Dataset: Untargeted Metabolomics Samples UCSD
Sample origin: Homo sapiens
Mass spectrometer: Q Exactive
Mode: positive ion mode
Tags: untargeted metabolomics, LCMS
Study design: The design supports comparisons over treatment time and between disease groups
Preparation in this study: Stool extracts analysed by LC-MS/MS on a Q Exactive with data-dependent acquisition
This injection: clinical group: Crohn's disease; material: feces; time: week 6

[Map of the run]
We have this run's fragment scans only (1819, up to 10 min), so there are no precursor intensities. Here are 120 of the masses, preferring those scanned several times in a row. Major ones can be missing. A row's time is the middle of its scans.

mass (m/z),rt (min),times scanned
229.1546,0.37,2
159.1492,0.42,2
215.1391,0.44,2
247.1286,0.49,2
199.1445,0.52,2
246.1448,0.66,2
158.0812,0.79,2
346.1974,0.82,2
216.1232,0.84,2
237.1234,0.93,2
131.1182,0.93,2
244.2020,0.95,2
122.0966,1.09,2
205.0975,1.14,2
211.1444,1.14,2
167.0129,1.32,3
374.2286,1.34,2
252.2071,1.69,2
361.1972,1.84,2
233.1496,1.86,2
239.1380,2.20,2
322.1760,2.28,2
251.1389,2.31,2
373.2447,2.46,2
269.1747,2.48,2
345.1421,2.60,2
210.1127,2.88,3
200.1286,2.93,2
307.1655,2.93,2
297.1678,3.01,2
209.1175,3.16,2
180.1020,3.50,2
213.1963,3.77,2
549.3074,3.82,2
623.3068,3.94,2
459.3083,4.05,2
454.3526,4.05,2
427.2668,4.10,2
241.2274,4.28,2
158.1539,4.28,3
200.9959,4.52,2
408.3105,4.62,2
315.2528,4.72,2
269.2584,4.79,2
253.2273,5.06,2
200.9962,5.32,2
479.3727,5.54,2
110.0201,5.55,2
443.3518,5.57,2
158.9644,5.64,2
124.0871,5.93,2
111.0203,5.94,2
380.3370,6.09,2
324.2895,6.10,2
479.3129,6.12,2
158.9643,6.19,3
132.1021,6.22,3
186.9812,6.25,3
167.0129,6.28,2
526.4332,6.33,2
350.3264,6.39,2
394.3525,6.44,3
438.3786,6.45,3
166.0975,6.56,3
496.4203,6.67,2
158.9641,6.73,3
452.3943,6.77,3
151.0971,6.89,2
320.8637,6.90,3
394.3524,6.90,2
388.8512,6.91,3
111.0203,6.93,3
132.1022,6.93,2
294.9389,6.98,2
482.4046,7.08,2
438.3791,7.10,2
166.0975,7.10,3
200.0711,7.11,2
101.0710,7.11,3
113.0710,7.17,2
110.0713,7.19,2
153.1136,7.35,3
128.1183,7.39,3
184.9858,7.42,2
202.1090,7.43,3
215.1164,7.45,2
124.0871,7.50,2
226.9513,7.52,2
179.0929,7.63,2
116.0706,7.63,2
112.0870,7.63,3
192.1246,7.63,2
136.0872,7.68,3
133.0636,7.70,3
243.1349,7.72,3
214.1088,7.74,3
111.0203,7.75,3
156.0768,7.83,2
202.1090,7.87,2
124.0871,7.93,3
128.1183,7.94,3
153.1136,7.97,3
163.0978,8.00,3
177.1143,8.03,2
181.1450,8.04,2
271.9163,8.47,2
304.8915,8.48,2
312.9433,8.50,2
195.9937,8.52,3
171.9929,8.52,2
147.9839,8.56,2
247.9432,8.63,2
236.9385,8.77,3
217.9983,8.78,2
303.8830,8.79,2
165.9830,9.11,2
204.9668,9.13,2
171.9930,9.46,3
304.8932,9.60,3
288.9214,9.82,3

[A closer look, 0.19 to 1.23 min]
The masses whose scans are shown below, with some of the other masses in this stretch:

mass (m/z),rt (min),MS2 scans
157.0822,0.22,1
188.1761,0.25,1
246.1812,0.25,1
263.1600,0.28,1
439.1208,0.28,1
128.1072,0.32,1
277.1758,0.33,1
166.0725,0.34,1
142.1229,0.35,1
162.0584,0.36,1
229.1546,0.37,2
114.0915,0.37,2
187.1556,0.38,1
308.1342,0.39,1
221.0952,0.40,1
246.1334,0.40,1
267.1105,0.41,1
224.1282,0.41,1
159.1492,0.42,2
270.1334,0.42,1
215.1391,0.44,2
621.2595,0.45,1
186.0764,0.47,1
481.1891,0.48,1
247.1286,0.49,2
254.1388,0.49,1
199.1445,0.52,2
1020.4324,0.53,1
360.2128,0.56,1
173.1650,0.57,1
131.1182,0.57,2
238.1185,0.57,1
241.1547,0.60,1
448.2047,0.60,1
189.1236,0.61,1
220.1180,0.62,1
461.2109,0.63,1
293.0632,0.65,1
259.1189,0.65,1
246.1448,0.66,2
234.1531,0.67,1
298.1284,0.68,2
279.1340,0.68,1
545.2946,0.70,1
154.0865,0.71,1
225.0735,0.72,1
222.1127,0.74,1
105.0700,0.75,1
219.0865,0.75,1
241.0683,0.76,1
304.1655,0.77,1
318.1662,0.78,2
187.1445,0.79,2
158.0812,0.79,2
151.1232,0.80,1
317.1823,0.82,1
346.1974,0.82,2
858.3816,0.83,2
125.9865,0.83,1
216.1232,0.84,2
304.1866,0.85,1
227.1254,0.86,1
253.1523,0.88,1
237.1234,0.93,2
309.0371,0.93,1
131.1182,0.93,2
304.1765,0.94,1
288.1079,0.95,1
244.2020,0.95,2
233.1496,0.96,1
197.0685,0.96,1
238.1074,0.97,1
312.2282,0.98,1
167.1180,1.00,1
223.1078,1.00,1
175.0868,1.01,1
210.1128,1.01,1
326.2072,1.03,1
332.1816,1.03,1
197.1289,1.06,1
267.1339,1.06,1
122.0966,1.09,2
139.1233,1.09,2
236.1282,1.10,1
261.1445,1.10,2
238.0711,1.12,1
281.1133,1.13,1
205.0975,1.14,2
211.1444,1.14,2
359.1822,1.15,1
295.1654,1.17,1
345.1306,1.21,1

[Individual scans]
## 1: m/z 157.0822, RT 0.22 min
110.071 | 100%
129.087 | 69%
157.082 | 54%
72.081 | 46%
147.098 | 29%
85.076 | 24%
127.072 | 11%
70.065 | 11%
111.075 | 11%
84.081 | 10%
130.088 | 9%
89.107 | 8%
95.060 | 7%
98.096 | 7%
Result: Mass differences fit CO to 129.087, CH2O to 127.072.

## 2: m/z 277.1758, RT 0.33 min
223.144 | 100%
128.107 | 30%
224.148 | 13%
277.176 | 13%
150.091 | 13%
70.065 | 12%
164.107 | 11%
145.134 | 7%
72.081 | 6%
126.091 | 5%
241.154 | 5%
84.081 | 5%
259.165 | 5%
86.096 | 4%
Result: Likely formula C12H24N2O5 ([M+H]+, ion C12H25N2O5+). Class: Organooxygen compounds.
Peak assignments: 70.065: C4H8N+; 72.081: C4H10N+; 84.081: C5H10N+; 86.096: C5H12N+; 126.091: C7H12NO+; 128.107: C7H14NO+; 145.134: C7H17N2O+; 150.091: C9H12NO+; 164.107: C10H14NO+; 223.144: C12H19N2O2+ (loss of 3 H2O); 241.154: C12H21N2O3+ (loss of 2 H2O); 259.165: C12H23N2O4+ (loss of H2O); 277.176: C12H25N2O5+ precursor
Chance of each structure for C12H24N2O5 [M+H]+: CC(=O)NCCCCCNCC(=O)C(O)C(O)CO (in silico), p=15%; CC(=O)NCCCCCNCC1(O)OCC(O)C1O (in silico), p=5%; not listed, p=80%

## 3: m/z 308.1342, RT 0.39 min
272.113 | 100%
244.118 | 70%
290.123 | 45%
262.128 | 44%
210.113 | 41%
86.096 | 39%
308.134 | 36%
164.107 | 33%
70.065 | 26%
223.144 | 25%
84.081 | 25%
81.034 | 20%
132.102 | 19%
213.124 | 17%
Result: Likely formula C12H21NO8 ([M+H]+, ion C12H22NO8+). Class: Carboxylic acids and derivatives.
Peak assignments: 70.065: C4H8N+; 81.034: C5H5O+; 84.081: C5H10N+; 86.096: C5H12N+; 132.102: C6H14NO2+; 164.107: C10H14NO+; 210.113: C11H16NO3+; 244.118: C11H18NO5+ (loss of CH2O2 + H2O); 262.128: C11H20NO6+ (loss of CH2O2); 272.113: C12H18NO6+ (loss of 2 H2O); 290.123: C12H20NO7+ (loss of H2O); 308.134: C12H22NO8+ precursor
Chance of each structure for C12H21NO8 [M+H]+: CC(C)CC(NC(=O)C1OC(O)C(O)C(O)C1O)C(=O)O (in silico), p=14%; CCC(C)C(NC(=O)C1OC(O)C(O)C(O)C1O)C(=O)O (in silico), p=3%; not listed, p=83%

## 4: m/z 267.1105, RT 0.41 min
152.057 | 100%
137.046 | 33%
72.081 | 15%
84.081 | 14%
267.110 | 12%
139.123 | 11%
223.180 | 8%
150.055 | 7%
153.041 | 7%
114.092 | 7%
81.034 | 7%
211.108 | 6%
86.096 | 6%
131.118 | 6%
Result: Low-mass fragments fit 139.123 C8H15N2+, 137.046 C5H5N4O+, 131.118 C6H15N2O+, 114.092 C6H12NO+, 86.096 C5H12N+, 84.081 C5H10N+, 81.034 C5H5O+, 72.081 C4H10N+.

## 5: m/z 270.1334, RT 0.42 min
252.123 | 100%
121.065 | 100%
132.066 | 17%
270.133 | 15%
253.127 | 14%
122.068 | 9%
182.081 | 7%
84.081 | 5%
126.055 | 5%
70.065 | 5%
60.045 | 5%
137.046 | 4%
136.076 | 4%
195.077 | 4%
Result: Likely formula C13H19NO5 ([M+H]+, ion C13H20NO5+).
Peak assignments: 60.045: C2H6NO+; 70.065: C4H8N+; 84.081: C5H10N+; 121.065: C8H9O+; 126.055: C6H8NO2+; 132.066: C5H10NO3+; 136.076: C8H10NO+; 182.081: C9H12NO3+ (loss of C4H8O2); 252.123: C13H18NO4+ (loss of H2O); 270.133: C13H20NO5+ precursor

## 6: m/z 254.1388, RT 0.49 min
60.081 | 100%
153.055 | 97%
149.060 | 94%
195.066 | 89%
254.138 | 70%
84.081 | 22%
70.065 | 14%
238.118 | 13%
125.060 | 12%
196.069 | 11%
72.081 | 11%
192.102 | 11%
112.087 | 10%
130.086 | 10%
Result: The ion is C13H20NO4+. Class: Carboxylic acids and derivatives.
Peak assignments: 60.081: C3H10N+; 70.065: C4H8N+; 72.081: C4H10N+; 84.081: C5H10N+; 125.060: C7H9O2+; 130.086: C6H12NO2+; 149.060: C9H9O2+; 153.055: C8H9O3+; 192.102: C11H14NO2+ (loss of C2H6O2); 195.066: C10H11O4+ (loss of C3H9N); 254.138: C13H20NO4+ precursor

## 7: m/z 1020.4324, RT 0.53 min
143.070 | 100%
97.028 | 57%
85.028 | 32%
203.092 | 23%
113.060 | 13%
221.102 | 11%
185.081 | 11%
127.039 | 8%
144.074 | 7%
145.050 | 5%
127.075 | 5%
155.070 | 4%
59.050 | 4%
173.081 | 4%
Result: Low-mass fragments fit 145.050 C6H9O4+, 143.070 C7H11O3+, 127.039 C6H7O3+, 113.060 C6H9O2+, 97.028 C5H5O2+, 85.028 C4H5O2+.

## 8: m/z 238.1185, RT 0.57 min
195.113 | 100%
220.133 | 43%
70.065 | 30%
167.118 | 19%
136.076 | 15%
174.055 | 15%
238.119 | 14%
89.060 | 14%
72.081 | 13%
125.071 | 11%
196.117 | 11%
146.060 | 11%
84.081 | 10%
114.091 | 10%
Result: Tentative composition C11H16N3O3+. A better scan would help confirm this.
Peak assignments: 70.065: C4H8N+; 72.081: C4H10N+; 84.081: C5H10N+; 114.091: C6H12NO+; 125.071: C6H9N2O+; 136.076: C8H10NO+; 146.060: C9H8NO+ (loss of C2H8N2O2); 167.118: C9H15N2O+ (loss of C2HNO2); 174.055: C10H8NO2+; 195.113: C10H15N2O2+ (loss of HNCO); 238.119: C11H16N3O3+ precursor

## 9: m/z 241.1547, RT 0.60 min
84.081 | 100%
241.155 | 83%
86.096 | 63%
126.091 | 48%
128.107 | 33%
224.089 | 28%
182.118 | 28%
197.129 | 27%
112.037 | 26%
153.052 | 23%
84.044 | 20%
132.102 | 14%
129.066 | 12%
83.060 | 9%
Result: The ion is C12H21N2O3+.
Peak assignments: 83.060: C4H7N2+; 84.044: C4H6NO+; 84.081: C5H10N+; 86.096: C5H12N+; 126.091: C7H12NO+; 128.107: C7H14NO+; 129.066: C5H9N2O2+; 132.102: C6H14NO2+; 182.118: C10H16NO2+ (loss of C2H5NO); 197.129: C10H17N2O2+ (loss of C2H4O); 241.155: C12H21N2O3+ precursor

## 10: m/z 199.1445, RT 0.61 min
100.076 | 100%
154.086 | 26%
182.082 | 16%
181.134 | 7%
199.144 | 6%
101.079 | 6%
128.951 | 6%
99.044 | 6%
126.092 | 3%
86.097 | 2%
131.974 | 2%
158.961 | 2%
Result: The ion is C10H19N2O2+.
Peak assignments: 99.044: C5H7O2+; 100.076: C5H10NO+ (loss of C5H9NO); 154.086: C8H12NO2+ (loss of C2H7N); 181.134: C10H17N2O+ (loss of H2O); 199.144: C10H19N2O2+ precursor

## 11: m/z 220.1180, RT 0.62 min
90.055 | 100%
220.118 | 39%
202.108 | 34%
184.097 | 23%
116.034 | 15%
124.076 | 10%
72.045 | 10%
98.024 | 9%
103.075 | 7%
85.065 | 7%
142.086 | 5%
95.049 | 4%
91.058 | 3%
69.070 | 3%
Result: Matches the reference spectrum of pantothenic acid. Formula C9H17NO5, ion [M+H]+, structure CC(C)(CO)C(O)C(=O)NCCC(=O)O. Class: Organic oxygen compounds > Organooxygen compounds.
Peak assignments: 69.070: C5H9+; 72.045: C3H6NO+; 85.065: C5H9O+; 90.055: C3H8NO2+; 95.049: C6H7O+; 98.024: C4H4NO2+; 103.075: C5H11O2+ from *C(O)C(C)(C)CO; 116.034: C4H6NO3+ from *C(=O)NCCC(=O)O; 124.076: C7H10NO+; 142.086: C7H12NO2+ (loss of C2H6O3); 184.097: C9H14NO3+ (loss of 2 H2O); 202.108: C9H16NO4+ (loss of H2O); 220.118: C9H18NO5+ precursor

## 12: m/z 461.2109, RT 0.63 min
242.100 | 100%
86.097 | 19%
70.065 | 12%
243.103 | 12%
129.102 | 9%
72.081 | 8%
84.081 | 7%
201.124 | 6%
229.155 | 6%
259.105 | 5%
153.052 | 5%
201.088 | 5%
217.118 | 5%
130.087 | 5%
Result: Comes out with scan 11, and the two masses fit one molecule, C9H17NO5, as [M+H]+ there and [2M+Na]+ here. That would make the ion C18H34N2NaO10+.
Peak assignments: 70.065: C4H8N+; 72.081: C4H10N+; 84.081: C5H10N+; 86.097: C5H12N+; 129.102: C6H13N2O+; 130.087: C6H12NO2+; 153.052: C6H10NaO3+; 201.088: C8H13N2O4+; 201.124: C9H17N2O3+; 217.118: C9H17N2O4+; 229.155: C11H21N2O3+; 242.100: C9H17NNaO5+

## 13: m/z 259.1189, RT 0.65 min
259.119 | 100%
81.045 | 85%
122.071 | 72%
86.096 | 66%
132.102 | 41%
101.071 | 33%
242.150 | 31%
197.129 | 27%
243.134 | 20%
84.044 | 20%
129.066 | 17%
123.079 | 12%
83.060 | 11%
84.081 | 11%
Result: Low-mass fragments fit 122.071 C6H8N3+, 101.071 C4H9N2O+, 86.096 C5H12N+, 84.081 C5H10N+, 84.044 C4H6NO+, 83.060 C4H7N2+, 81.045 C4H5N2+. Candidate ion formulas, none certain: C13H15N4O2+, score 0.41.

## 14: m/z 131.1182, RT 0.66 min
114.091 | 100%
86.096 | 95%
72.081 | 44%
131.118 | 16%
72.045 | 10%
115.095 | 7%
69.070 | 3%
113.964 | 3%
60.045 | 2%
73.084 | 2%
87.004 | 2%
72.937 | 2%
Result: The ion is C6H15N2O+. Class: Carboxylic acids and derivatives. May be an in-source fragment.
Peak assignments: 72.045: C3H6NO+ (loss of C3H9N); 72.081: C4H10N+ (loss of C2H5NO); 86.096: C5H12N+ (loss of CH3NO); 114.091: C6H12NO+ (loss of NH3); 131.118: C6H15N2O+ precursor

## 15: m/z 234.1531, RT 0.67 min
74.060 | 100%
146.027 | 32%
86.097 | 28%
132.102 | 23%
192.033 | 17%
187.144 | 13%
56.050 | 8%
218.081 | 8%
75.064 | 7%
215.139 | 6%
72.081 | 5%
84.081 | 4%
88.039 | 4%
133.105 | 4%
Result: Likely formula C10H20N2O4 ([M+H]+, ion C10H21N2O4+). Class: Carboxylic acids and derivatives. What was isolated is the M+1 isotope of that ion.

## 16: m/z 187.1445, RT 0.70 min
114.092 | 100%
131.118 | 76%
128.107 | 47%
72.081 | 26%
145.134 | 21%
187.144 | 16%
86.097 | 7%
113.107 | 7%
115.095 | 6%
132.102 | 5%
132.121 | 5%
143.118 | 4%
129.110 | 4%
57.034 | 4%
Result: The ion is C9H19N2O2+. Class: Carboxylic acids and derivatives. May be an in-source fragment.
Peak assignments: 72.081: C4H10N+; 86.097: C5H12N+; 113.107: C6H13N2+ (loss of C3H6O2); 114.092: C6H12NO+ (loss of C3H7NO); 128.107: C7H14NO+ (loss of C2H5NO); 131.118: C6H15N2O+ (loss of C3H4O); 132.102: C6H14NO2+ (loss of C3H5N); 145.134: C7H17N2O+ (loss of C2H2O); 187.144: C9H19N2O2+ precursor

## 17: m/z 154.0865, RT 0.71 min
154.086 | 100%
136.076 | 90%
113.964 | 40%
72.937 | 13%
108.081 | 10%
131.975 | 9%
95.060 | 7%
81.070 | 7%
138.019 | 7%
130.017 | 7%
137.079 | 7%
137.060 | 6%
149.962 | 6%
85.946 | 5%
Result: The ion is C8H12NO2+.
Peak assignments: 81.070: C6H9+ (loss of C2H3NO2); 108.081: C7H10N+ (loss of CH2O2); 136.076: C8H10NO+ (loss of H2O); 137.060: C8H9O2+ (loss of NH3); 154.086: C8H12NO2+ precursor
Chance of each structure for C8H11NO2 [M+H]+: 4-Deoxypyridoxine, Cc1ncc(CO)c(C)c1O, p=6%; 2-(hydroxymethyl)-3,5-dimethyl-3H-pyridin-4-one, CC1=CN=C(CO)C(C)C1=O, p=4%; not listed, p=90%

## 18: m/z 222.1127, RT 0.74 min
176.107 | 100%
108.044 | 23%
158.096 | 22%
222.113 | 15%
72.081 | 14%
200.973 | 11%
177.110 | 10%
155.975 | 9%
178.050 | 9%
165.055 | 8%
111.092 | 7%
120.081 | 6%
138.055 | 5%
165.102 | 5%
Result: Likely formula C12H15NO3 ([M+H]+, ion C12H16NO3+).
Peak assignments: 72.081: C4H10N+; 108.044: C6H6NO+; 120.081: C8H10N+; 138.055: C7H8NO2+ (loss of C5H8O); 158.096: C11H12N+ (loss of CH2O2 + H2O); 165.055: C9H9O3+ (loss of C3H7N); 176.107: C11H14NO+ (loss of CH2O2); 178.050: C9H8NO3+ (loss of C3H8); 222.113: C12H16NO3+ precursor
Chance of each structure for C12H15NO3 [M+H]+: 2-(2-oxopropylamino)-3-phenylpropanoic acid, CC(=O)CNC(Cc1ccccc1)C(=O)O, p=10%; 2-(cyclopropylamino)-3-(4-hydroxyphenyl)propanoic acid, O=C(O)C(Cc1ccc(O)cc1)NC1CC1, p=5%; not listed, p=85%

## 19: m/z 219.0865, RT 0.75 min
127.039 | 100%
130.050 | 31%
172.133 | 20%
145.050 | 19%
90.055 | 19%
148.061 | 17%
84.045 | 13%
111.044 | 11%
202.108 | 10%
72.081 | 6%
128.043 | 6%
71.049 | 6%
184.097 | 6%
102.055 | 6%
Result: Tentative composition C9H15O6+.
Peak assignments: 71.049: C4H7O+; 111.044: C6H7O2+; 127.039: C6H7O3+ (loss of C3H8O3); 145.050: C6H9O4+ (loss of C3H6O2)

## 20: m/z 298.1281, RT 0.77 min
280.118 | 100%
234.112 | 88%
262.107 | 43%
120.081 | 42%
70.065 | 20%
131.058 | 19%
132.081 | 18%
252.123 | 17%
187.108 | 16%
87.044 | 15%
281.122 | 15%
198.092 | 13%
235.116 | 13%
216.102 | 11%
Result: Likely formula C14H19NO6 ([M+H]+, ion C14H20NO6+). Class: Carboxylic acids and derivatives.
Peak assignments: 70.065: C4H8N+; 87.044: C4H7O2+; 120.081: C8H10N+; 132.081: C9H10N+; 198.092: C13H12NO+; 216.102: C13H14NO2+; 234.112: C13H16NO3+ (loss of CH2O2 + H2O); 252.123: C13H18NO4+ (loss of CH2O2); 262.107: C14H16NO4+ (loss of 2 H2O); 280.118: C14H18NO5+ (loss of H2O)
Chance of each structure for C14H19NO6 [M+H]+: O=C(O)C(Cc1ccccc1)NCC1(O)OCC(O)C1O, p=24%; O=C(O)C(Cc1ccccc1)NCC(=O)C(O)C(O)CO, p=19%; not listed, p=57%

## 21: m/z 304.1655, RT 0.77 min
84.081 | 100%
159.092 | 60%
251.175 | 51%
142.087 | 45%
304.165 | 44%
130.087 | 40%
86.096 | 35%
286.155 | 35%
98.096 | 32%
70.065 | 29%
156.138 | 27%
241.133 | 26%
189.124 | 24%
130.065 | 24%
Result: Likely formula C16H21N3O3 ([M+H]+, ion C16H22N3O3+).
Peak assignments: 70.065: C4H8N+; 84.081: C5H10N+; 86.096: C5H12N+; 98.096: C6H12N+; 130.065: C9H8N+; 130.087: C6H12NO2+; 142.087: C7H12NO2+; 156.138: C9H18NO+; 159.092: C10H11N2+; 189.124: C8H17N2O3+; 241.133: C15H17N2O+ (loss of CH5NO2); 286.155: C16H20N3O2+ (loss of H2O); 304.165: C16H22N3O3+ precursor

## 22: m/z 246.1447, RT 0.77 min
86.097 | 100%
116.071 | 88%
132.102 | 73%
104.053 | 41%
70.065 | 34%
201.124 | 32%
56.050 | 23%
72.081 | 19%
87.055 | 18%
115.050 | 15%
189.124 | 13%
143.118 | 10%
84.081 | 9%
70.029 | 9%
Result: Likely formula C10H19N3O4 ([M+H]+, ion C10H20N3O4+). Class: Carboxylic acids and derivatives.
Peak assignments: 56.050: C3H6N+; 70.029: C3H4NO+; 70.065: C4H8N+; 72.081: C4H10N+; 84.081: C5H10N+; 86.097: C5H12N+; 87.055: C3H7N2O+; 115.050: C4H7N2O2+; 116.071: C5H10NO2+; 132.102: C6H14NO2+; 143.118: C7H15N2O+; 189.124: C8H17N2O3+ (loss of C2H3NO); 201.124: C9H17N2O3+ (loss of CH3NO)
Chance of each structure for C10H19N3O4 [M+H]+: Gly-Gly-Ile, CCC(C)C(NC(=O)CNC(=O)CN)C(=O)O, p=11%; Gly-Gly-Leu, CC(C)CC(NC(=O)CNC(=O)CN)C(=O)O, p=7%; not listed, p=82%

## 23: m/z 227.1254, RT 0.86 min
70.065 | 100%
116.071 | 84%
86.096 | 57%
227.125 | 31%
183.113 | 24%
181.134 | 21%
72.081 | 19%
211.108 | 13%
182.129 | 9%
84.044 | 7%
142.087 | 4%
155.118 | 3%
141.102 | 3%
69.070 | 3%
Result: Low-mass fragments fit 86.096 C5H12N+, 72.081 C4H10N+, 70.065 C4H8N+.

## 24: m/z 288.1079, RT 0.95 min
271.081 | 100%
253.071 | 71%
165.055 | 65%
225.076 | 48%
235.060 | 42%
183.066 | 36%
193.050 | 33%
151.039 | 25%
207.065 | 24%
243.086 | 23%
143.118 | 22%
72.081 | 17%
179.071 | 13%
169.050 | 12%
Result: The ion is C12H18NO7+.
Peak assignments: 151.039: C8H7O3+; 165.055: C9H9O3+; 169.050: C8H9O4+; 179.071: C10H11O3+; 183.066: C9H11O4+; 193.050: C10H9O4+; 207.065: C11H11O4+; 225.076: C11H13O5+ (loss of CH5NO2); 235.060: C12H11O5+ (loss of 2 H2O + NH3); 243.086: C11H15O6+ (loss of CH3NO); 253.071: C12H13O6+ (loss of H2O + NH3); 271.081: C12H15O7+ (loss of NH3)

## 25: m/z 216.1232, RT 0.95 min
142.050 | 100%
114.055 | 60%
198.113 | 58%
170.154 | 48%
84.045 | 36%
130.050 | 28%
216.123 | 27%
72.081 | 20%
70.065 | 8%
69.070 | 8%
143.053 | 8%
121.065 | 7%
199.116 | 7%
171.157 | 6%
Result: Likely formula C10H17NO4 ([M+H]+, ion C10H18NO4+).
Peak assignments: 69.070: C5H9+; 70.065: C4H8N+; 72.081: C4H10N+; 84.045: C4H6NO+; 114.055: C5H8NO2+; 121.065: C8H9O+; 130.050: C5H8NO3+ (loss of C5H10O); 142.050: C6H8NO3+ (loss of C4H10O); 198.113: C10H16NO3+ (loss of H2O); 216.123: C10H18NO4+ precursor
Chance of each structure for C10H17NO4 [M+H]+: CC(C)(O)CCN1C(=O)CCC1C(=O)O, p=42%; not listed, p=58%

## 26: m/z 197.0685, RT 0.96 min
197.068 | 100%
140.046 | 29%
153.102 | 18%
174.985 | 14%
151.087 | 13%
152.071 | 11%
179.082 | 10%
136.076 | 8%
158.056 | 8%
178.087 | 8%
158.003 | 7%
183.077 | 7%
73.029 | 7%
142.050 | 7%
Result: The ion is C10H10N2NaO+. This ion alone may not settle the call.

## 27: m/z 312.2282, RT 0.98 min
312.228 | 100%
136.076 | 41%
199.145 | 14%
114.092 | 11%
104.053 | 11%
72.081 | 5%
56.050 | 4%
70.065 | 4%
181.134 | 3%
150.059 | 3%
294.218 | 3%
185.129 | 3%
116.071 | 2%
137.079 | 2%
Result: Tentative composition C16H30N3O3+.
Peak assignments: 56.050: C3H6N+; 70.065: C4H8N+; 72.081: C4H10N+; 114.092: C6H12NO+; 116.071: C5H10NO2+; 136.076: C8H10NO+; 181.134: C10H17N2O+; 185.129: C9H17N2O2+; 199.145: C10H19N2O2+; 294.218: C16H28N3O2+ (loss of H2O); 312.228: C16H30N3O3+ precursor

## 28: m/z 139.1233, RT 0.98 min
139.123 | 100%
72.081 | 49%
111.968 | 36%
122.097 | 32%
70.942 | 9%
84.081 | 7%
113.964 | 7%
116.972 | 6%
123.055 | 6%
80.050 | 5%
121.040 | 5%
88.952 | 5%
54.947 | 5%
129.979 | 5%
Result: The ion is C8H15N2+. May be an in-source fragment.
Peak assignments: 72.081: C4H10N+ (loss of C4H5N); 80.050: C5H6N+ (loss of C3H9N); 84.081: C5H10N+ (loss of C3H5N); 122.097: C8H12N+ (loss of NH3); 139.123: C8H15N2+ precursor

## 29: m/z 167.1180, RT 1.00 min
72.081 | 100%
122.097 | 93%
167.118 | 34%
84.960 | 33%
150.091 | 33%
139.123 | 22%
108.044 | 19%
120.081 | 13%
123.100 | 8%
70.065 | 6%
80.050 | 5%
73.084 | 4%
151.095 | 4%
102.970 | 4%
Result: The ion is C9H15N2O+.
Peak assignments: 70.065: C4H8N+ (loss of C5H7NO); 72.081: C4H10N+ (loss of C5H5NO); 80.050: C5H6N+ (loss of C4H9NO); 108.044: C6H6NO+ (loss of C3H9N); 120.081: C8H10N+ (loss of CH5NO); 122.097: C8H12N+ (loss of CH3NO); 139.123: C8H15N2+ (loss of CO); 150.091: C9H12NO+ (loss of NH3); 167.118: C9H15N2O+ precursor
Chance of each structure for C9H14N2O [M+H]+: NCCCCn1cccc1C=O (in silico), p=12%; NCCCCc1ccc(C=O)[nH]1 (in silico), p=4%; not listed, p=84%

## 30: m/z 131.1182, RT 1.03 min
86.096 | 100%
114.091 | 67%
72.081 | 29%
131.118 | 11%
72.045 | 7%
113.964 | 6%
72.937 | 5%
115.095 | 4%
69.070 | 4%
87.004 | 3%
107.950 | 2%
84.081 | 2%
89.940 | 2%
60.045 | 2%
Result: The ion is C6H15N2O+. Class: Carboximidic acids and derivatives.
Peak assignments: 69.070: C5H9+ (loss of CH6N2O); 72.045: C3H6NO+ (loss of C3H9N); 72.081: C4H10N+ (loss of C2H5NO); 86.096: C5H12N+ (loss of CH3NO); 114.091: C6H12NO+ (loss of NH3); 131.118: C6H15N2O+ precursor
Chance of each structure for C6H14N2O [M+H]+: N-acetylputrescine, CC(=O)NCCCCN, p=18%; N-(5-aminopentyl)formamide, NCCCCCNC=O, p=4%; not listed, p=78%

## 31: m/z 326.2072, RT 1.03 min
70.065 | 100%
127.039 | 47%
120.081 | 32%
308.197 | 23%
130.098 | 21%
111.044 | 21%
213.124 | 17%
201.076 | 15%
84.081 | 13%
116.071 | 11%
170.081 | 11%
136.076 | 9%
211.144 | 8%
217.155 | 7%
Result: Likely formula C16H27N3O4 ([M+H]+, ion C16H28N3O4+).
Peak assignments: 70.065: C4H8N+; 84.081: C5H10N+; 111.044: C6H7O2+; 116.071: C5H10NO2+; 120.081: C8H10N+; 127.039: C6H7O3+; 130.098: C5H12N3O+; 136.076: C8H10NO+; 170.081: C8H12NO3+; 211.144: C11H19N2O2+; 213.124: C10H17N2O3+; 217.155: C10H21N2O3+; 308.197: C16H26N3O3+ (loss of H2O)
Chance of each structure for C16H27N3O4 [M+H]+: Ile-Pro-Pro, CCC(C)C(N)C(=O)N1CCCC1C(=O)N1CCCC1C(=O)O, p=30%; Leu-Pro-Pro, CC(C)CC(N)C(=O)N1CCCC1C(=O)N1CCCC1C(=O)O, p=22%; Pro-Ile-Pro, CCC(C)C(NC(=O)C1CCCN1)C(=O)N1CCCC1C(=O)O, p=4%; not listed, p=44%

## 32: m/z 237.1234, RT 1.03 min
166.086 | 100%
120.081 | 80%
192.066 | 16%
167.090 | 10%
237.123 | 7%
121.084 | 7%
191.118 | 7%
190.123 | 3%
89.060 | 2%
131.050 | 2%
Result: The ion is C12H17N2O3+. Class: Carboxylic acids and derivatives.
Peak assignments: 120.081: C8H10N+; 166.086: C9H12NO2+ (loss of C3H5NO); 191.118: C11H15N2O+ (loss of CH2O2); 192.066: C10H10NO3+ (loss of C2H7N); 237.123: C12H17N2O3+ precursor
Chance of each structure for C12H16N2O3 [M+H]+: Ala-phe, CC(N)C(=O)NC(Cc1ccccc1)C(=O)O, p=29%; 2-(ethylcarbamoylamino)-3-phenylpropanoic acid, CCNC(=O)NC(Cc1ccccc1)C(=O)O, p=8%; beta-Ala-Phe, NCCC(=O)NC(Cc1ccccc1)C(=O)O, p=3%; not listed, p=60%

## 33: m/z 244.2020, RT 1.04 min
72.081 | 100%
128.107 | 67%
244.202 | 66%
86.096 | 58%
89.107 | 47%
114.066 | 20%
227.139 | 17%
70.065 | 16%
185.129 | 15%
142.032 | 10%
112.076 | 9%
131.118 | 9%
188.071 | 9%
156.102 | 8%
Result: Likely formula C12H25N3O2 ([M+H]+, ion C12H26N3O2+). Class: Carboxylic acids and derivatives.
Peak assignments: 70.065: C4H8N+; 72.081: C4H10N+; 86.096: C5H12N+; 89.107: C4H13N2+; 112.076: C6H10NO+; 114.066: C4H8N3O+; 128.107: C7H14NO+; 131.118: C6H15N2O+; 156.102: C8H14NO2+ (loss of C4H12N2); 185.129: C9H17N2O2+ (loss of C3H9N); 244.202: C12H26N3O2+ precursor
Chance of each structure for C12H25N3O2 [M+H]+: CC(=O)NC(CC(C)C)C(=O)NCCCCN (in silico), p=12%; CCC(C)C(NC(C)=O)C(=O)NCCCCN (in silico), p=6%; not listed, p=82%

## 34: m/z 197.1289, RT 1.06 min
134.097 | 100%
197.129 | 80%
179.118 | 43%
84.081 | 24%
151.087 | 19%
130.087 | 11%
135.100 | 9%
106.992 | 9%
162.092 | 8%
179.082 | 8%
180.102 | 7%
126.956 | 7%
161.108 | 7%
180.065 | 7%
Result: The ion is C10H17N2O2+. Class: Carboxylic acids and derivatives.
Peak assignments: 84.081: C5H10N+; 130.087: C6H12NO2+ (loss of C4H5N); 134.097: C9H12N+ (loss of CH5NO2); 151.087: C8H11N2O+ (loss of C2H6O); 161.108: C10H13N2+ (loss of 2 H2O); 162.092: C10H12NO+ (loss of H2O + NH3); 179.118: C10H15N2O+ (loss of H2O); 180.102: C10H14NO2+ (loss of NH3); 197.129: C10H17N2O2+ precursor

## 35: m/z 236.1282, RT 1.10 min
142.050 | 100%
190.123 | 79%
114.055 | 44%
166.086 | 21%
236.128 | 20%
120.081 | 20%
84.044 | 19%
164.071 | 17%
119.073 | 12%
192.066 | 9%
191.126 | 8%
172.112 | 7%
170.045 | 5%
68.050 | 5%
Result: Likely formula C13H17NO3 ([M+H]+, ion C13H18NO3+). Class: Carboxylic acids and derivatives.
Peak assignments: 68.050: C4H6N+; 84.044: C4H6NO+; 114.055: C5H8NO2+; 119.073: C8H9N+•; 120.081: C8H10N+; 142.050: C6H8NO3+ (loss of C7H10); 164.071: C9H10NO2+ (loss of C4H8O); 166.086: C9H12NO2+ (loss of C4H6O); 172.112: C12H14N+ (loss of CH2O2 + H2O); 190.123: C12H16NO+ (loss of CH2O2); 192.066: C10H10NO3+ (loss of C3H8); 236.128: C13H18NO3+ precursor

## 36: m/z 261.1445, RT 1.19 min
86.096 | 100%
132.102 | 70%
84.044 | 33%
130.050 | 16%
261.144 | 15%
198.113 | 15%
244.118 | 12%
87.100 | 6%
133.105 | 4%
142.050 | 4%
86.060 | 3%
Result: [M+H]+ of gamma-Glutamylleucine (C11H20N2O5); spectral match. CC(C)CC(N=C(O)CCC(N)C(=O)O)C(=O)O A positional isomer or stereoisomer could give the same spectrum. Belongs to Carboxylic acids and derivatives.
Peak assignments: 84.044: C4H6NO+; 86.060: C4H8NO+; 86.096: C5H12N+; 130.050: C5H8NO3+; 132.102: C6H14NO2+; 142.050: C6H8NO3+; 198.113: C10H16NO3+ (loss of CH5NO2); 244.118: C11H18NO5+ (loss of NH3); 261.144: C11H21N2O5+ precursor

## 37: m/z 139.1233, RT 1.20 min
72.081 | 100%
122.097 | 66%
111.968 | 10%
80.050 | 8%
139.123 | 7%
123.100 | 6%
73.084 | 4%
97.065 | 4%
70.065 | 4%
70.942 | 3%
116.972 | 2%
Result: Likely formula C8H14N2 ([M+H]+, ion C8H15N2+).
Peak assignments: 72.081: C4H10N+ (loss of C4H5N); 80.050: C5H6N+ (loss of C3H9N); 122.097: C8H12N+ (loss of NH3); 139.123: C8H15N2+ precursor
Chance of each structure for C8H14N2 [M+H]+: 4-pyrrol-1-ylbutan-1-amine, NCCCCn1cccc1, p=41%; not listed, p=59%

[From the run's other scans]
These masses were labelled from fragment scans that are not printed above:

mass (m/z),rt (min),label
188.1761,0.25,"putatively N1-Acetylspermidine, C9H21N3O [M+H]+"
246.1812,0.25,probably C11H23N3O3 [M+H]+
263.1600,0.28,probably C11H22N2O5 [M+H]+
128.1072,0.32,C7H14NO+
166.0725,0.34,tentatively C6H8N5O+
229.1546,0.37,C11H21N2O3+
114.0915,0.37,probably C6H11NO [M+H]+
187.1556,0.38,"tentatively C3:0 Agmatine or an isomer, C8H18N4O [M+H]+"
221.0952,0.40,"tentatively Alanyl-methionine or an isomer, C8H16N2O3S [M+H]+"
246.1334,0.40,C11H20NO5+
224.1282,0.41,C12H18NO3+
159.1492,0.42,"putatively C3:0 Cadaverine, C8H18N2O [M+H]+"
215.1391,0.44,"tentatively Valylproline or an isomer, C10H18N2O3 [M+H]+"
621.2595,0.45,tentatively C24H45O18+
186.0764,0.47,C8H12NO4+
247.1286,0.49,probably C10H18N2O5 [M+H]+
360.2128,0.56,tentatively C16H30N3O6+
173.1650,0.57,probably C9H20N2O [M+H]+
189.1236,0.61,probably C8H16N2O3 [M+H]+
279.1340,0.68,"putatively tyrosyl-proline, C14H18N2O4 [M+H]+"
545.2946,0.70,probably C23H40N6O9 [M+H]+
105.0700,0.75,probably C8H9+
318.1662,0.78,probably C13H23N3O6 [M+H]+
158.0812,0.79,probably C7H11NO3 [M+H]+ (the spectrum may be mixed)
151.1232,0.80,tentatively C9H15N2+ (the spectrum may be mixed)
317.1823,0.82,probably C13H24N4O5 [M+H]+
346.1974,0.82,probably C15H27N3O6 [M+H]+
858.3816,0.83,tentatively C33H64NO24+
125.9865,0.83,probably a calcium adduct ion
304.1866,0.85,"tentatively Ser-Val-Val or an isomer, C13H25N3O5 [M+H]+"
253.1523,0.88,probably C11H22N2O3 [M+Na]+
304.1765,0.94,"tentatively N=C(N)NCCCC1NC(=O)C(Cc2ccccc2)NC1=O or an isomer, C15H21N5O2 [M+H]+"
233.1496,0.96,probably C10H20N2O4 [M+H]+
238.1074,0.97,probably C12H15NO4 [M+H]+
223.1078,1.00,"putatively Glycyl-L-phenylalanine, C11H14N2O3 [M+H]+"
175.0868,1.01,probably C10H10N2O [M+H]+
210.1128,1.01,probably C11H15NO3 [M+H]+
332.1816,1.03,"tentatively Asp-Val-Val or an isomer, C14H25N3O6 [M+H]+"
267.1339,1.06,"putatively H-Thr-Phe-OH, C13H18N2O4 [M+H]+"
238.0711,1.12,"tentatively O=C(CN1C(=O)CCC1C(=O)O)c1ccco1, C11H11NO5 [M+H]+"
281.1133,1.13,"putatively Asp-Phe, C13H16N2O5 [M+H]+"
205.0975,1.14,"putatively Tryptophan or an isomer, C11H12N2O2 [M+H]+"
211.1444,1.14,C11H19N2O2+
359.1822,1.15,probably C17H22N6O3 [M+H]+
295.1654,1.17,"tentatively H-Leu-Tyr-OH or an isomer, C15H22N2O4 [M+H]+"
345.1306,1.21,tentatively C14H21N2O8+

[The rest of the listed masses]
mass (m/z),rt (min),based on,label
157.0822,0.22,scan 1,not assigned
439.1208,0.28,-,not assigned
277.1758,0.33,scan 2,probably C12H24N2O5 [M+H]+
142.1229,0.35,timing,probably [M+H-NH3]+ of the molecule that gives 159.1492 (putatively C3:0 Cadaverine)
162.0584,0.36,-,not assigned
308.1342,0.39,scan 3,probably C12H21NO8 [M+H]+
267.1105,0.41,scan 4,not assigned
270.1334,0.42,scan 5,probably C13H19NO5 [M+H]+
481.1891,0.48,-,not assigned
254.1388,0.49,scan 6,C13H20NO4+
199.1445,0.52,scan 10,C10H19N2O2+
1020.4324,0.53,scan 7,not assigned
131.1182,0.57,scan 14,C6H15N2O+
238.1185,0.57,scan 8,tentatively C11H16N3O3+
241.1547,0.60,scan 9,C12H21N2O3+
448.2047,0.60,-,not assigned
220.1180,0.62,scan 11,"putatively pantothenic acid, C9H17NO5 [M+H]+"
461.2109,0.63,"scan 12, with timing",probably [2M+Na]+ of the molecule that gives 220.1180 (putatively pantothenic acid)
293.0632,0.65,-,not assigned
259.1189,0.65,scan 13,not assigned
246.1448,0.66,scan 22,probably C10H19N3O4 [M+H]+
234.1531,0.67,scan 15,perhaps an isotope peak of C10H21N2O4+
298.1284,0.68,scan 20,probably C14H19NO6 [M+H]+
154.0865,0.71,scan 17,C8H12NO2+
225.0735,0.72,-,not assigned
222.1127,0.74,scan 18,probably C12H15NO3 [M+H]+
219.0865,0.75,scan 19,tentatively C9H15O6+
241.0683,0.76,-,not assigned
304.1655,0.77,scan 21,probably C16H21N3O3 [M+H]+
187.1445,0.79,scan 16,C9H19N2O2+
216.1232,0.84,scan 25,probably C10H17NO4 [M+H]+
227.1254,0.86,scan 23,not assigned
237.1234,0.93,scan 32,C12H17N2O3+
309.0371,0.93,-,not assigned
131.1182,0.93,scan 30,C6H15N2O+
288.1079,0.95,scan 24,C12H18NO7+
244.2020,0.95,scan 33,probably C12H25N3O2 [M+H]+
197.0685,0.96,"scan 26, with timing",probably [M+Na]+ of the molecule that gives 175.0868 (C10H10N2O)
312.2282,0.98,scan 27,tentatively C16H30N3O3+
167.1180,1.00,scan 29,C9H15N2O+
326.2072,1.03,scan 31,probably C16H27N3O4 [M+H]+
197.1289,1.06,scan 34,C10H17N2O2+
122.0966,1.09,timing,probably [M+H-NH3]+ of the molecule that gives 139.1233 (C8H14N2)
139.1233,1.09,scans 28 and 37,probably C8H14N2 [M+H]+
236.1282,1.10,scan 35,probably C13H17NO3 [M+H]+
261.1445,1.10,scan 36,"putatively gamma-Glutamylleucine or an isomer, C11H20N2O5 [M+H]+"

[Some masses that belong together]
- At 0.42 min, 2 masses probably come from one molecule, putatively C3:0 Cadaverine (C8H18N2O): 159.1492 [M+H]+ and 142.1229 [M+H-NH3]+.
- At 0.62 min, 2 masses probably come from one molecule, putatively pantothenic acid (C9H17NO5): 220.1180 [M+H]+ and 461.2109 [2M+Na]+.
- At 1.01 min, 2 masses probably come from one molecule, C10H10N2O: 175.0868 [M+H]+ and 197.0685 [M+Na]+.
- At 1.09 min, 2 masses probably come from one molecule, C8H14N2: 139.1233 [M+H]+ and 122.0966 [M+H-NH3]+.